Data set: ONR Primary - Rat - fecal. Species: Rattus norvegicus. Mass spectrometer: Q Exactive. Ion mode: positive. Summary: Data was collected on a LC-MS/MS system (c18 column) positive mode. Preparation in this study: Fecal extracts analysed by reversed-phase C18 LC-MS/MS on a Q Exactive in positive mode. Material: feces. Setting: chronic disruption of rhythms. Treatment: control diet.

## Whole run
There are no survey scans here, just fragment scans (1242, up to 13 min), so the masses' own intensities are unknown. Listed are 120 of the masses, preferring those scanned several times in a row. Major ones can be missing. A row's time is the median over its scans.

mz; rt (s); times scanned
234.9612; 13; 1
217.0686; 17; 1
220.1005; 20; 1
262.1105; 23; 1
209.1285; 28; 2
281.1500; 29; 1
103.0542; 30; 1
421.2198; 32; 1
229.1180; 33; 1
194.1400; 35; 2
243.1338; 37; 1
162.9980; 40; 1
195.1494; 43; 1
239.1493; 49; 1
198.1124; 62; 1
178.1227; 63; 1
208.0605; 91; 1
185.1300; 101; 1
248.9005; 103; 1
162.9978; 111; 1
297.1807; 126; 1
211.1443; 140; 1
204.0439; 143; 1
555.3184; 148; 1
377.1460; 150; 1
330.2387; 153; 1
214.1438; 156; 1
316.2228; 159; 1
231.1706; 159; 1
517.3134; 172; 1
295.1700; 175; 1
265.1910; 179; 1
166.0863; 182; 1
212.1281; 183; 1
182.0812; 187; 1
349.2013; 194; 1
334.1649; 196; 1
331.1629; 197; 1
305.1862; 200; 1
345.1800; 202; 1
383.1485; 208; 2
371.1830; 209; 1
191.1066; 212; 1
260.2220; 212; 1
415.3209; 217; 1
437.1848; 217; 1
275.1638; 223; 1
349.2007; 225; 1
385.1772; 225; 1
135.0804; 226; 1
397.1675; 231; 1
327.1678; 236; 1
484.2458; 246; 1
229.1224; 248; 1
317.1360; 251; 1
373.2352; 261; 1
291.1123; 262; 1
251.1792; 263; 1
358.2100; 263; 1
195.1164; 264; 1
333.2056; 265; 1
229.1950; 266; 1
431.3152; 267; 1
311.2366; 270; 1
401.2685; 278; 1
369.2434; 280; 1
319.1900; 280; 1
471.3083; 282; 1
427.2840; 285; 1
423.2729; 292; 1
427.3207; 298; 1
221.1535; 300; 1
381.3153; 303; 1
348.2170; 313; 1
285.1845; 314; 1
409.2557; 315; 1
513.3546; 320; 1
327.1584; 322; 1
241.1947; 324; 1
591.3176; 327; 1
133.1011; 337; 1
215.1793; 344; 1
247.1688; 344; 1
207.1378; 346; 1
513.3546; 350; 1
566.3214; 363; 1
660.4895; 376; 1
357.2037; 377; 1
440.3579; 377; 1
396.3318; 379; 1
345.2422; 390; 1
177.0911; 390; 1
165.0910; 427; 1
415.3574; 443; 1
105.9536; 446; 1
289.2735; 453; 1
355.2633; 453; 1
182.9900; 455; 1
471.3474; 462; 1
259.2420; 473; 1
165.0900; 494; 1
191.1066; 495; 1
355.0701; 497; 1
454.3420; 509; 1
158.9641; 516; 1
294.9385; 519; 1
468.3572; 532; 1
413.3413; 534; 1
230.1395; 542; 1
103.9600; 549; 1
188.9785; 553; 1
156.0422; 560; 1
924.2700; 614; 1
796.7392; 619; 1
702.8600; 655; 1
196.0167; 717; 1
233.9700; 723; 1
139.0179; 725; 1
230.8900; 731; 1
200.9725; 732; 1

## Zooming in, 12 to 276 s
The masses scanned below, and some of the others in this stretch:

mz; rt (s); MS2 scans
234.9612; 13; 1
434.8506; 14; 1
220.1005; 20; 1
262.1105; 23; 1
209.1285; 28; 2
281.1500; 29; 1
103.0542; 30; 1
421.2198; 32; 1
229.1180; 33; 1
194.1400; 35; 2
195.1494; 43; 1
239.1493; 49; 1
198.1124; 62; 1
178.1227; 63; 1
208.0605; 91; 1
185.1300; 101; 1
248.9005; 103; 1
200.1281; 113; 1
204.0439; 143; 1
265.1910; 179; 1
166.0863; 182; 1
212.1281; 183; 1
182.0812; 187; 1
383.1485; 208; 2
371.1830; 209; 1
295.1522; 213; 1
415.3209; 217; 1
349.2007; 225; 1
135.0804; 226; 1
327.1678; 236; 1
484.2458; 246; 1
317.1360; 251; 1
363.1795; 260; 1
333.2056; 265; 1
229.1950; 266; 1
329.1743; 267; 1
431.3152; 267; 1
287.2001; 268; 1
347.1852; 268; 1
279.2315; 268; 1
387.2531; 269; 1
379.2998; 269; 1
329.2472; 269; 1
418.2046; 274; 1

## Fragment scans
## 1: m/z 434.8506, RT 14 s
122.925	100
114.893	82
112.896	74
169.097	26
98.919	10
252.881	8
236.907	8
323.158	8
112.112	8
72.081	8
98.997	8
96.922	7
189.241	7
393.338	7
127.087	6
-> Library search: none. No confident formula. Low-mass fragments fit 127.087 C6H11N2O+, 112.112 C7H14N+, 72.081 C4H10N+.

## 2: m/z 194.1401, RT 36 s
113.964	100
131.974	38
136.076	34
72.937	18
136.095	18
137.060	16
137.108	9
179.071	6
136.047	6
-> Composition C9H16N5+; not identified further. This scan alone may not settle the call. Much of the strong signal is not assigned to this ion.

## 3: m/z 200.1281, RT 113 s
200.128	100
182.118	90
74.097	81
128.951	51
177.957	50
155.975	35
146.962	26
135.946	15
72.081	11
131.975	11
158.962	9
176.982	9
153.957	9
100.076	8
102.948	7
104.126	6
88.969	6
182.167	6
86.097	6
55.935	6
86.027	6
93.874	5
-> Composition C10H18NO3+; not identified further.

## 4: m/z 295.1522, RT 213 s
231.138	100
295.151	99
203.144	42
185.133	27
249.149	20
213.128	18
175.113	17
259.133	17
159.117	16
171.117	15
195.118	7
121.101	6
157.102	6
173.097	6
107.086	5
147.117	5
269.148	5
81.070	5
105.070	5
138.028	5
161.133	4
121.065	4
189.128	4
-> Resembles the [M+H]+ spectrum of 8-hydroxy-4-(propan-2-ylidene)-10-oxatricyclo[7.2.1.01,5]dodecane-8-carboxylic acid (CC(C)=C1CCC23COC(C2)C(O)(C(=O)O)CCC13, m/z 267.1591); the precursor differs by +CO. Formula C16H22O5, [M+H]+. Treat the relationship as a lead only.
Peak assignments: m/z 81.070 C6H9+ | m/z 105.070 C8H9+ | m/z 107.086 C8H11+ | m/z 121.065 C8H9O+ | m/z 121.101 C9H13+ | m/z 147.117 C11H15+ | m/z 157.102 C12H13+ | m/z 159.117 C12H15+ | m/z 161.133 C12H17+ | m/z 173.097 C12H13O+ | m/z 175.113 C12H15O+ | m/z 185.133 C14H17+ | m/z 189.128 C13H17O+ | m/z 203.144 C14H19O+ (C2H4O4 lost) | m/z 213.128 C15H17O+ | m/z 231.138 C15H19O2+ (CH2O2 + H2O lost) | m/z 249.149 C15H21O3+ (CH2O2 lost) | m/z 259.133 C16H19O3+ (2 H2O lost) | m/z 295.151 C16H23O5+ precursor

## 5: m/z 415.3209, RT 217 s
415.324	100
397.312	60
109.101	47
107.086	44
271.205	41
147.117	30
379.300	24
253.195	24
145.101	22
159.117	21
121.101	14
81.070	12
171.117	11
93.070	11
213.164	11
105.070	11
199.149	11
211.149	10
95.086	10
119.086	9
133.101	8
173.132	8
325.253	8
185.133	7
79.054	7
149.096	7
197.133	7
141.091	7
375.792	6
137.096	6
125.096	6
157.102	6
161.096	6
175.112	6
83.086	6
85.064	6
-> Level 3: related to the [M+H]+ ion of 7-Oxocholesterol, CC(C)CCCC(C)C1CCC2C3C(=O)C=C4CC(O)CCC4(C)C3CCC12C, with +O -H2 (+13.9793 Da). Likely C27H42O3, observed as [M+H]+. The formula is firmer than the structure.
Peak assignments: m/z 81.070 C6H9+ | m/z 83.086 C6H11+ | m/z 93.070 C7H9+ | m/z 95.086 C7H11+ | m/z 105.070 C8H9+ | m/z 107.086 C8H11+ | m/z 109.101 C8H13+ | m/z 119.086 C9H11+ | m/z 121.101 C9H13+ | m/z 133.101 C10H13+ | m/z 137.096 C9H13O+ | m/z 145.101 C11H13+ | m/z 147.117 C11H15+ | m/z 149.096 C10H13O+ | m/z 157.102 C12H13+ | m/z 159.117 C12H15+ | m/z 161.096 C11H13O+ | m/z 171.117 C13H15+ | m/z 173.132 C13H17+ | m/z 175.112 C12H15O+ | m/z 185.133 C14H17+ | m/z 197.133 C15H17+ | m/z 199.149 C15H19+ | m/z 211.149 C16H19+ | m/z 213.164 C16H21+ | m/z 253.195 C19H25+ | m/z 271.205 C19H27O+ | m/z 379.300 C27H39O+ (2 H2O lost) | m/z 397.312 C27H41O2+ (H2O lost) | m/z 415.324 C27H43O3+ precursor

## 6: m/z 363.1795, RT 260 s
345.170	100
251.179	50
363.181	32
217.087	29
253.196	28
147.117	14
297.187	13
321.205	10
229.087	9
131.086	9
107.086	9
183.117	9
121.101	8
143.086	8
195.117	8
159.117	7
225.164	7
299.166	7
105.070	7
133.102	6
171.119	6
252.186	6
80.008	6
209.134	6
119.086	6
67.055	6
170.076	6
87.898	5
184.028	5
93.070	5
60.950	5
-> Likely formula C20H26O6 ([M+H]+, ion C20H27O6+). Confidence 0.70.
Ranked candidates for C20H26O6 [M+H]+: CC1C(=O)C23CC1CCC2C12COC(=O)C1C(C)(C)C(O)CC2OC3=O, p=0.06 | Macrocalin B, C=C1C(=O)C23C4OC5OC2(O)C(O)C2C(C)(C)CCCC52C3C(O)CC14, p=0.05 | Shikodonin, C=C1C(=O)C23CC1CC(O)C2C1(CCCC2(C)COC(O)C21)COC3=O, p=0.03 | none of these, p=0.86
Peak assignments: m/z 67.055 C5H7+ | m/z 93.070 C7H9+ | m/z 105.070 C8H9+ | m/z 107.086 C8H11+ | m/z 119.086 C9H11+ | m/z 121.101 C9H13+ | m/z 131.086 C10H11+ | m/z 133.102 C10H13+ | m/z 143.086 C11H11+ | m/z 147.117 C11H15+ | m/z 159.117 C12H15+ | m/z 183.117 C14H15+ | m/z 195.117 C15H15+ | m/z 217.087 C13H13O3+ | m/z 225.164 C17H21+ | m/z 229.087 C14H13O3+ | m/z 251.179 C19H23+ | m/z 299.166 C19H23O3+ (CH2O2 + H2O lost) | m/z 345.170 C20H25O5+ (H2O lost) | m/z 363.181 C20H27O6+ precursor

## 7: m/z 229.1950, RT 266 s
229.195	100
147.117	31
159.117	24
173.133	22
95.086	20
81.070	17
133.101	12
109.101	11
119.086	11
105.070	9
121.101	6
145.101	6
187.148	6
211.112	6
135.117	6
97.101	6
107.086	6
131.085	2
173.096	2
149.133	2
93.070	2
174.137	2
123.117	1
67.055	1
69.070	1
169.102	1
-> Composition C17H25+; not identified further. Confidence 0.99.
Peak assignments: m/z 67.055 C5H7+ | m/z 69.070 C5H9+ | m/z 81.070 C6H9+ | m/z 93.070 C7H9+ | m/z 95.086 C7H11+ | m/z 97.101 C7H13+ | m/z 105.070 C8H9+ | m/z 107.086 C8H11+ | m/z 109.101 C8H13+ | m/z 119.086 C9H11+ | m/z 121.101 C9H13+ | m/z 123.117 C9H15+ | m/z 131.085 C10H11+ (C7H14 lost) | m/z 133.101 C10H13+ (C7H12 lost) | m/z 135.117 C10H15+ (C7H10 lost) | m/z 145.101 C11H13+ (C6H12 lost) | m/z 147.117 C11H15+ (C6H10 lost) | m/z 149.133 C11H17+ (C6H8 lost) | m/z 159.117 C12H15+ (C5H10 lost) | m/z 173.133 C13H17+ (C4H8 lost) | m/z 187.148 C14H19+ (C3H6 lost) | m/z 229.195 C17H25+ precursor

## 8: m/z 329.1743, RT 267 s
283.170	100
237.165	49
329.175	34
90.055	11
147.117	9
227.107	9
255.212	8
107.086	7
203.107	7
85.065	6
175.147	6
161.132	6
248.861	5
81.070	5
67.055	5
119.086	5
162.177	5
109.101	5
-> Composition C20H25O4+; not identified further. Confidence 1.00.
Peak assignments: m/z 67.055 C5H7+ | m/z 81.070 C6H9+ | m/z 85.065 C5H9O+ | m/z 107.086 C8H11+ | m/z 109.101 C8H13+ | m/z 119.086 C9H11+ | m/z 147.117 C11H15+ | m/z 161.132 C12H17+ | m/z 203.107 C13H15O2+ | m/z 227.107 C15H15O2+ | m/z 237.165 C18H21+ (C2H4O4 lost) | m/z 283.170 C19H23O2+ (CH2O2 lost) | m/z 329.175 C20H25O4+ precursor

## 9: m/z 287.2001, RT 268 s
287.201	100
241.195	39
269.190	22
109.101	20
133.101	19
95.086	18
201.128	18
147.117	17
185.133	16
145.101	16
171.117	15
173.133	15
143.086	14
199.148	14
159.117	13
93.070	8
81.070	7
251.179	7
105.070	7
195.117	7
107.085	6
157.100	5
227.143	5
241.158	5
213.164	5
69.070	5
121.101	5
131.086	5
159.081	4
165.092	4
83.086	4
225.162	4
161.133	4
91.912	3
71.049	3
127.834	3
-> Composition C19H27O2+; not identified further. Confidence 1.00.
Peak assignments: m/z 69.070 C5H9+ | m/z 71.049 C4H7O+ | m/z 81.070 C6H9+ | m/z 83.086 C6H11+ | m/z 93.070 C7H9+ | m/z 95.086 C7H11+ | m/z 105.070 C8H9+ | m/z 107.085 C8H11+ | m/z 109.101 C8H13+ | m/z 121.101 C9H13+ | m/z 131.086 C10H11+ | m/z 133.101 C10H13+ | m/z 143.086 C11H11+ | m/z 145.101 C11H13+ | m/z 147.117 C11H15+ | m/z 157.100 C12H13+ | m/z 159.081 C11H11O+ | m/z 159.117 C12H15+ | m/z 161.133 C12H17+ | m/z 165.092 C10H13O2+ | m/z 171.117 C13H15+ | m/z 173.133 C13H17+ | m/z 185.133 C14H17+ | m/z 199.148 C15H19+ (C4H8O2 lost) | m/z 201.128 C14H17O+ (C5H10O lost) | m/z 213.164 C16H21+ (C3H6O2 lost) | m/z 227.143 C16H19O+ (C3H8O lost) | m/z 241.158 C17H21O+ (C2H6O lost) | m/z 241.195 C18H25+ (CH2O2 lost) | m/z 251.179 C19H23+ (2 H2O lost) | m/z 269.190 C19H25O+ (H2O lost) | m/z 287.201 C19H27O2+ precursor

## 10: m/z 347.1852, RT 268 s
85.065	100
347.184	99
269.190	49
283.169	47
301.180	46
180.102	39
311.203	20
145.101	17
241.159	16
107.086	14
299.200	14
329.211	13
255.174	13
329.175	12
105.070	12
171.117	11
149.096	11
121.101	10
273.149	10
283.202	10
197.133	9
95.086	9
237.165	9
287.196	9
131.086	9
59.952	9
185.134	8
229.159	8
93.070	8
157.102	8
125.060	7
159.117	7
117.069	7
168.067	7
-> Composition C20H27O5+; not identified further. Confidence 1.00.
Peak assignments: m/z 85.065 C5H9O+ | m/z 93.070 C7H9+ | m/z 95.086 C7H11+ | m/z 105.070 C8H9+ | m/z 107.086 C8H11+ | m/z 117.069 C9H9+ | m/z 121.101 C9H13+ | m/z 125.060 C7H9O2+ | m/z 131.086 C10H11+ | m/z 145.101 C11H13+ | m/z 149.096 C10H13O+ | m/z 157.102 C12H13+ | m/z 159.117 C12H15+ | m/z 171.117 C13H15+ | m/z 197.133 C15H17+ | m/z 229.159 C16H21O+ | m/z 237.165 C18H21+ | m/z 241.159 C17H21O+ | m/z 255.174 C18H23O+ (C2H4O4 lost) | m/z 269.190 C19H25O+ (CH2O4 lost) | m/z 273.149 C17H21O3+ (C3H6O2 lost) | m/z 283.169 C19H23O2+ (CH2O2 + H2O lost) | m/z 301.180 C19H25O3+ (CH2O2 lost) | m/z 329.175 C20H25O4+ (H2O lost) | m/z 347.184 C20H27O5+ precursor

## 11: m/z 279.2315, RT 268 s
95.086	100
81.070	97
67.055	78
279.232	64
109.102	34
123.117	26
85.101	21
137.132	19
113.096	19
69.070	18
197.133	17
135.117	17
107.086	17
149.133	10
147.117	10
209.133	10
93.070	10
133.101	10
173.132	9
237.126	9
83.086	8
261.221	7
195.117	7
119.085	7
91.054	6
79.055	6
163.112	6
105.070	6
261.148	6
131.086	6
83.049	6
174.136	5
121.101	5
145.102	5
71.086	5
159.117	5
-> Composition C18H31O2+; not identified further. Confidence 1.00. Class: Fatty Acyls.
Peak assignments: m/z 67.055 C5H7+ | m/z 69.070 C5H9+ | m/z 71.086 C5H11+ | m/z 79.055 C6H7+ | m/z 81.070 C6H9+ | m/z 83.049 C5H7O+ | m/z 83.086 C6H11+ | m/z 85.101 C6H13+ | m/z 91.054 C7H7+ | m/z 93.070 C7H9+ | m/z 95.086 C7H11+ | m/z 105.070 C8H9+ | m/z 107.086 C8H11+ | m/z 109.102 C8H13+ | m/z 113.096 C7H13O+ | m/z 119.085 C9H11+ | m/z 121.101 C9H13+ | m/z 123.117 C9H15+ | m/z 131.086 C10H11+ | m/z 133.101 C10H13+ | m/z 135.117 C10H15+ | m/z 137.132 C10H17+ | m/z 145.102 C11H13+ | m/z 147.117 C11H15+ | m/z 149.133 C11H17+ | m/z 163.112 C11H15O+ | m/z 261.221 C18H29O+ (H2O lost) | m/z 279.232 C18H31O2+ precursor

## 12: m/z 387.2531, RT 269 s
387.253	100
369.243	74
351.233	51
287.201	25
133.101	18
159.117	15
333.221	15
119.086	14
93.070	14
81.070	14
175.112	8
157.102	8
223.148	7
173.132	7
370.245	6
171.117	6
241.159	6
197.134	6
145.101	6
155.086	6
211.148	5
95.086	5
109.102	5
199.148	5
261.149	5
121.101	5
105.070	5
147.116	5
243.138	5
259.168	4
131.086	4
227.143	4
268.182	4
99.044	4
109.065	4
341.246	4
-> Likely formula C24H34O4 ([M+H]+, ion C24H35O4+). Confidence 0.75. Class: Steroids and steroid derivatives.
Ranked candidates: Bufalin, CC12CCC(O)CC1CCC1C2CCC2(C)C(c3ccc(=O)oc3)CCC12O as [M+H]+, p=0.33 | 12alpha-hydroxy-3-oxochola-4,6-dien-24-oate, CC(CCC(=O)O)C1CCC2C3C=CC4=CC(=O)CCC4(C)C3CC(O)C12C as [M+H]+, p=0.18 | C=C1C=C(C2CCC3(O)C4CCC5CC(O)CCC5(C=O)C4CCC23C)CO1 as [M+H]+, p=0.04 | CC(CCC(=O)O)C1CCC2C3C(O)CC4CC(O)CCC4(C)C3C(=O)C(O)C12C as [M+H-2H2O]+, p=0.04 | none of these, p=0.41
Peak assignments: m/z 81.070 C6H9+ | m/z 93.070 C7H9+ | m/z 95.086 C7H11+ | m/z 99.044 C5H7O2+ | m/z 105.070 C8H9+ | m/z 109.065 C7H9O+ | m/z 109.102 C8H13+ | m/z 119.086 C9H11+ | m/z 121.101 C9H13+ | m/z 131.086 C10H11+ | m/z 133.101 C10H13+ | m/z 145.101 C11H13+ | m/z 147.116 C11H15+ | m/z 155.086 C12H11+ | m/z 157.102 C12H13+ | m/z 159.117 C12H15+ | m/z 171.117 C13H15+ | m/z 173.132 C13H17+ | m/z 175.112 C12H15O+ | m/z 197.134 C15H17+ | m/z 199.148 C15H19+ | m/z 211.148 C16H19+ | m/z 223.148 C17H19+ | m/z 227.143 C16H19O+ | m/z 241.159 C17H21O+ | m/z 243.138 C16H19O2+ | m/z 261.149 C16H21O3+ | m/z 287.201 C19H27O2+ | m/z 333.221 C24H29O+ (3 H2O lost) | m/z 341.246 C23H33O2+ (CH2O2 lost) | m/z 351.233 C24H31O2+ (2 H2O lost) | m/z 369.243 C24H33O3+ (H2O lost) | m/z 387.253 C24H35O4+ precursor

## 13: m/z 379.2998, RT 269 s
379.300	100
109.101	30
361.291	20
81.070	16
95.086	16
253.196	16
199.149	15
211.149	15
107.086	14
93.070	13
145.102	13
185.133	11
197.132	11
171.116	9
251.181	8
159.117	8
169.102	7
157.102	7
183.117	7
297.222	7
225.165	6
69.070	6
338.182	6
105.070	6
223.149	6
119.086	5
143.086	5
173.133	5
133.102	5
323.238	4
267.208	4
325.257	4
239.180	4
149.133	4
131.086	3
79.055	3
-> Composition C27H39O+; not identified further. Confidence 1.00. Class: Steroids and steroid derivatives.
Peak assignments: m/z 69.070 C5H9+ | m/z 79.055 C6H7+ | m/z 81.070 C6H9+ | m/z 93.070 C7H9+ | m/z 95.086 C7H11+ | m/z 105.070 C8H9+ | m/z 107.086 C8H11+ | m/z 109.101 C8H13+ | m/z 119.086 C9H11+ | m/z 131.086 C10H11+ | m/z 133.102 C10H13+ | m/z 143.086 C11H11+ | m/z 145.102 C11H13+ | m/z 149.133 C11H17+ | m/z 157.102 C12H13+ | m/z 159.117 C12H15+ | m/z 169.102 C13H13+ | m/z 171.116 C13H15+ | m/z 173.133 C13H17+ | m/z 183.117 C14H15+ | m/z 185.133 C14H17+ | m/z 197.132 C15H17+ | m/z 199.149 C15H19+ | m/z 211.149 C16H19+ | m/z 223.149 C17H19+ | m/z 225.165 C17H21+ | m/z 239.180 C18H23+ | m/z 251.181 C19H23+ | m/z 253.196 C19H25+ | m/z 297.222 C21H29O+ (C6H10 lost) | m/z 323.238 C23H31O+ (C4H8 lost) | m/z 379.300 C27H39O+ precursor

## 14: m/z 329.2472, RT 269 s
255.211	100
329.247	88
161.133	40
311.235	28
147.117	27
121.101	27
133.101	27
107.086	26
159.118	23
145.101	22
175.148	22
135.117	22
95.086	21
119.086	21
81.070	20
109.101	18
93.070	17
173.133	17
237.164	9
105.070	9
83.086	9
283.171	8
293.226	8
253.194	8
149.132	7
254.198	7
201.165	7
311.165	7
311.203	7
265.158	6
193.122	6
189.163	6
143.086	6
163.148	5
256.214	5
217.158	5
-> Composition C22H33O2+; not identified further. Confidence 1.00. Class: Steroids and steroid derivatives.
Peak assignments: m/z 81.070 C6H9+ | m/z 83.086 C6H11+ | m/z 93.070 C7H9+ | m/z 95.086 C7H11+ | m/z 105.070 C8H9+ | m/z 107.086 C8H11+ | m/z 109.101 C8H13+ | m/z 119.086 C9H11+ | m/z 121.101 C9H13+ | m/z 133.101 C10H13+ | m/z 135.117 C10H15+ | m/z 143.086 C11H11+ | m/z 145.101 C11H13+ | m/z 147.117 C11H15+ | m/z 149.132 C11H17+ | m/z 159.118 C12H15+ | m/z 161.133 C12H17+ | m/z 163.148 C12H19+ | m/z 173.133 C13H17+ | m/z 175.148 C13H19+ | m/z 189.163 C14H21+ | m/z 193.122 C12H17O2+ | m/z 217.158 C15H21O+ | m/z 255.211 C19H27+ (C3H6O2 lost) | m/z 293.226 C22H29+ (2 H2O lost) | m/z 329.247 C22H33O2+ precursor

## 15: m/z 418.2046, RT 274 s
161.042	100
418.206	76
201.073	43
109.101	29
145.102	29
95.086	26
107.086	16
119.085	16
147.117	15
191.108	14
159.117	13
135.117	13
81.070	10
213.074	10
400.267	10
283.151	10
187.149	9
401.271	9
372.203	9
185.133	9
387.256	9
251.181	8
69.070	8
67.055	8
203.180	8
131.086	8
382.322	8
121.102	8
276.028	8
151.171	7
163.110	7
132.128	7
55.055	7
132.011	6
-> Composition C23H32NO4S+; not identified further. Confidence 0.92.
Peak assignments: m/z 55.055 C4H7+ | m/z 67.055 C5H7+ | m/z 69.070 C5H9+ | m/z 81.070 C6H9+ | m/z 95.086 C7H11+ | m/z 107.086 C8H11+ | m/z 109.101 C8H13+ | m/z 119.085 C9H11+ | m/z 121.102 C9H13+ | m/z 131.086 C10H11+ | m/z 132.011 C4H6NO2S+ | m/z 135.117 C10H15+ | m/z 145.102 C11H13+ | m/z 147.117 C11H15+ | m/z 159.117 C12H15+ | m/z 161.042 C10H9S+ | m/z 185.133 C14H17+ | m/z 187.149 C14H19+ | m/z 191.108 C12H15O2+ | m/z 201.073 C13H13S+ | m/z 203.180 C15H23+ | m/z 213.074 C14H13S+ | m/z 283.151 C19H23S+ | m/z 418.206 C23H32NO4S+ precursor

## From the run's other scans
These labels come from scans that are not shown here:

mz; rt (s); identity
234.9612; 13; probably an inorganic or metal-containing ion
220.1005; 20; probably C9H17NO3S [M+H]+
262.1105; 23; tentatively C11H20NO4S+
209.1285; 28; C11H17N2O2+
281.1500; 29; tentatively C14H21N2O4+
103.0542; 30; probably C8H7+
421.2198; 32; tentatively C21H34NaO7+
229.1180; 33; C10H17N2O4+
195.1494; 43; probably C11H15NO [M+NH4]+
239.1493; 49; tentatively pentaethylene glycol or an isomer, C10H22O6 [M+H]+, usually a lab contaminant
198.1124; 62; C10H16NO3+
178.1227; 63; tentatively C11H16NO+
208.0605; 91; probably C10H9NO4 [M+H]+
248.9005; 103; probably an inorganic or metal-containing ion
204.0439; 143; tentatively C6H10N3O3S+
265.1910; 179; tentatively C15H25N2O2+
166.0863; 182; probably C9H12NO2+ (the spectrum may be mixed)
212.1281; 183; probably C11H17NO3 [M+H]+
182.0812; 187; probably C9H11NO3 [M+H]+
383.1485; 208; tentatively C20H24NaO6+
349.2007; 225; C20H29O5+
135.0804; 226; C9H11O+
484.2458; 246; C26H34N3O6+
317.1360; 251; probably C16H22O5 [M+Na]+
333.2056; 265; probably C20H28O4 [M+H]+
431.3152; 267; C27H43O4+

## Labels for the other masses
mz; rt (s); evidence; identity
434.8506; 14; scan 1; unknown
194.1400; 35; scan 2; probably C9H16N5+ (the spectrum may be mixed)
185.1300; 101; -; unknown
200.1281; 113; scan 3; probably C10H18NO3+
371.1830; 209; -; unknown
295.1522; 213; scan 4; probably C16H22O5 [M+H]+
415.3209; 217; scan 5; probably C27H42O3 [M+H]+
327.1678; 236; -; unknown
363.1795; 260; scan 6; probably C20H26O6 [M+H]+
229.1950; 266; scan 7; C17H25+
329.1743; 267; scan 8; C20H25O4+
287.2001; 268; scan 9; C19H27O2+
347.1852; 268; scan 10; C20H27O5+
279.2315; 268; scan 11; C18H31O2+
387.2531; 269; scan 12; probably C24H34O4 [M+H]+
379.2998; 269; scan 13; C27H39O+
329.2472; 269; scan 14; C22H33O2+
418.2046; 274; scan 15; C23H32NO4S+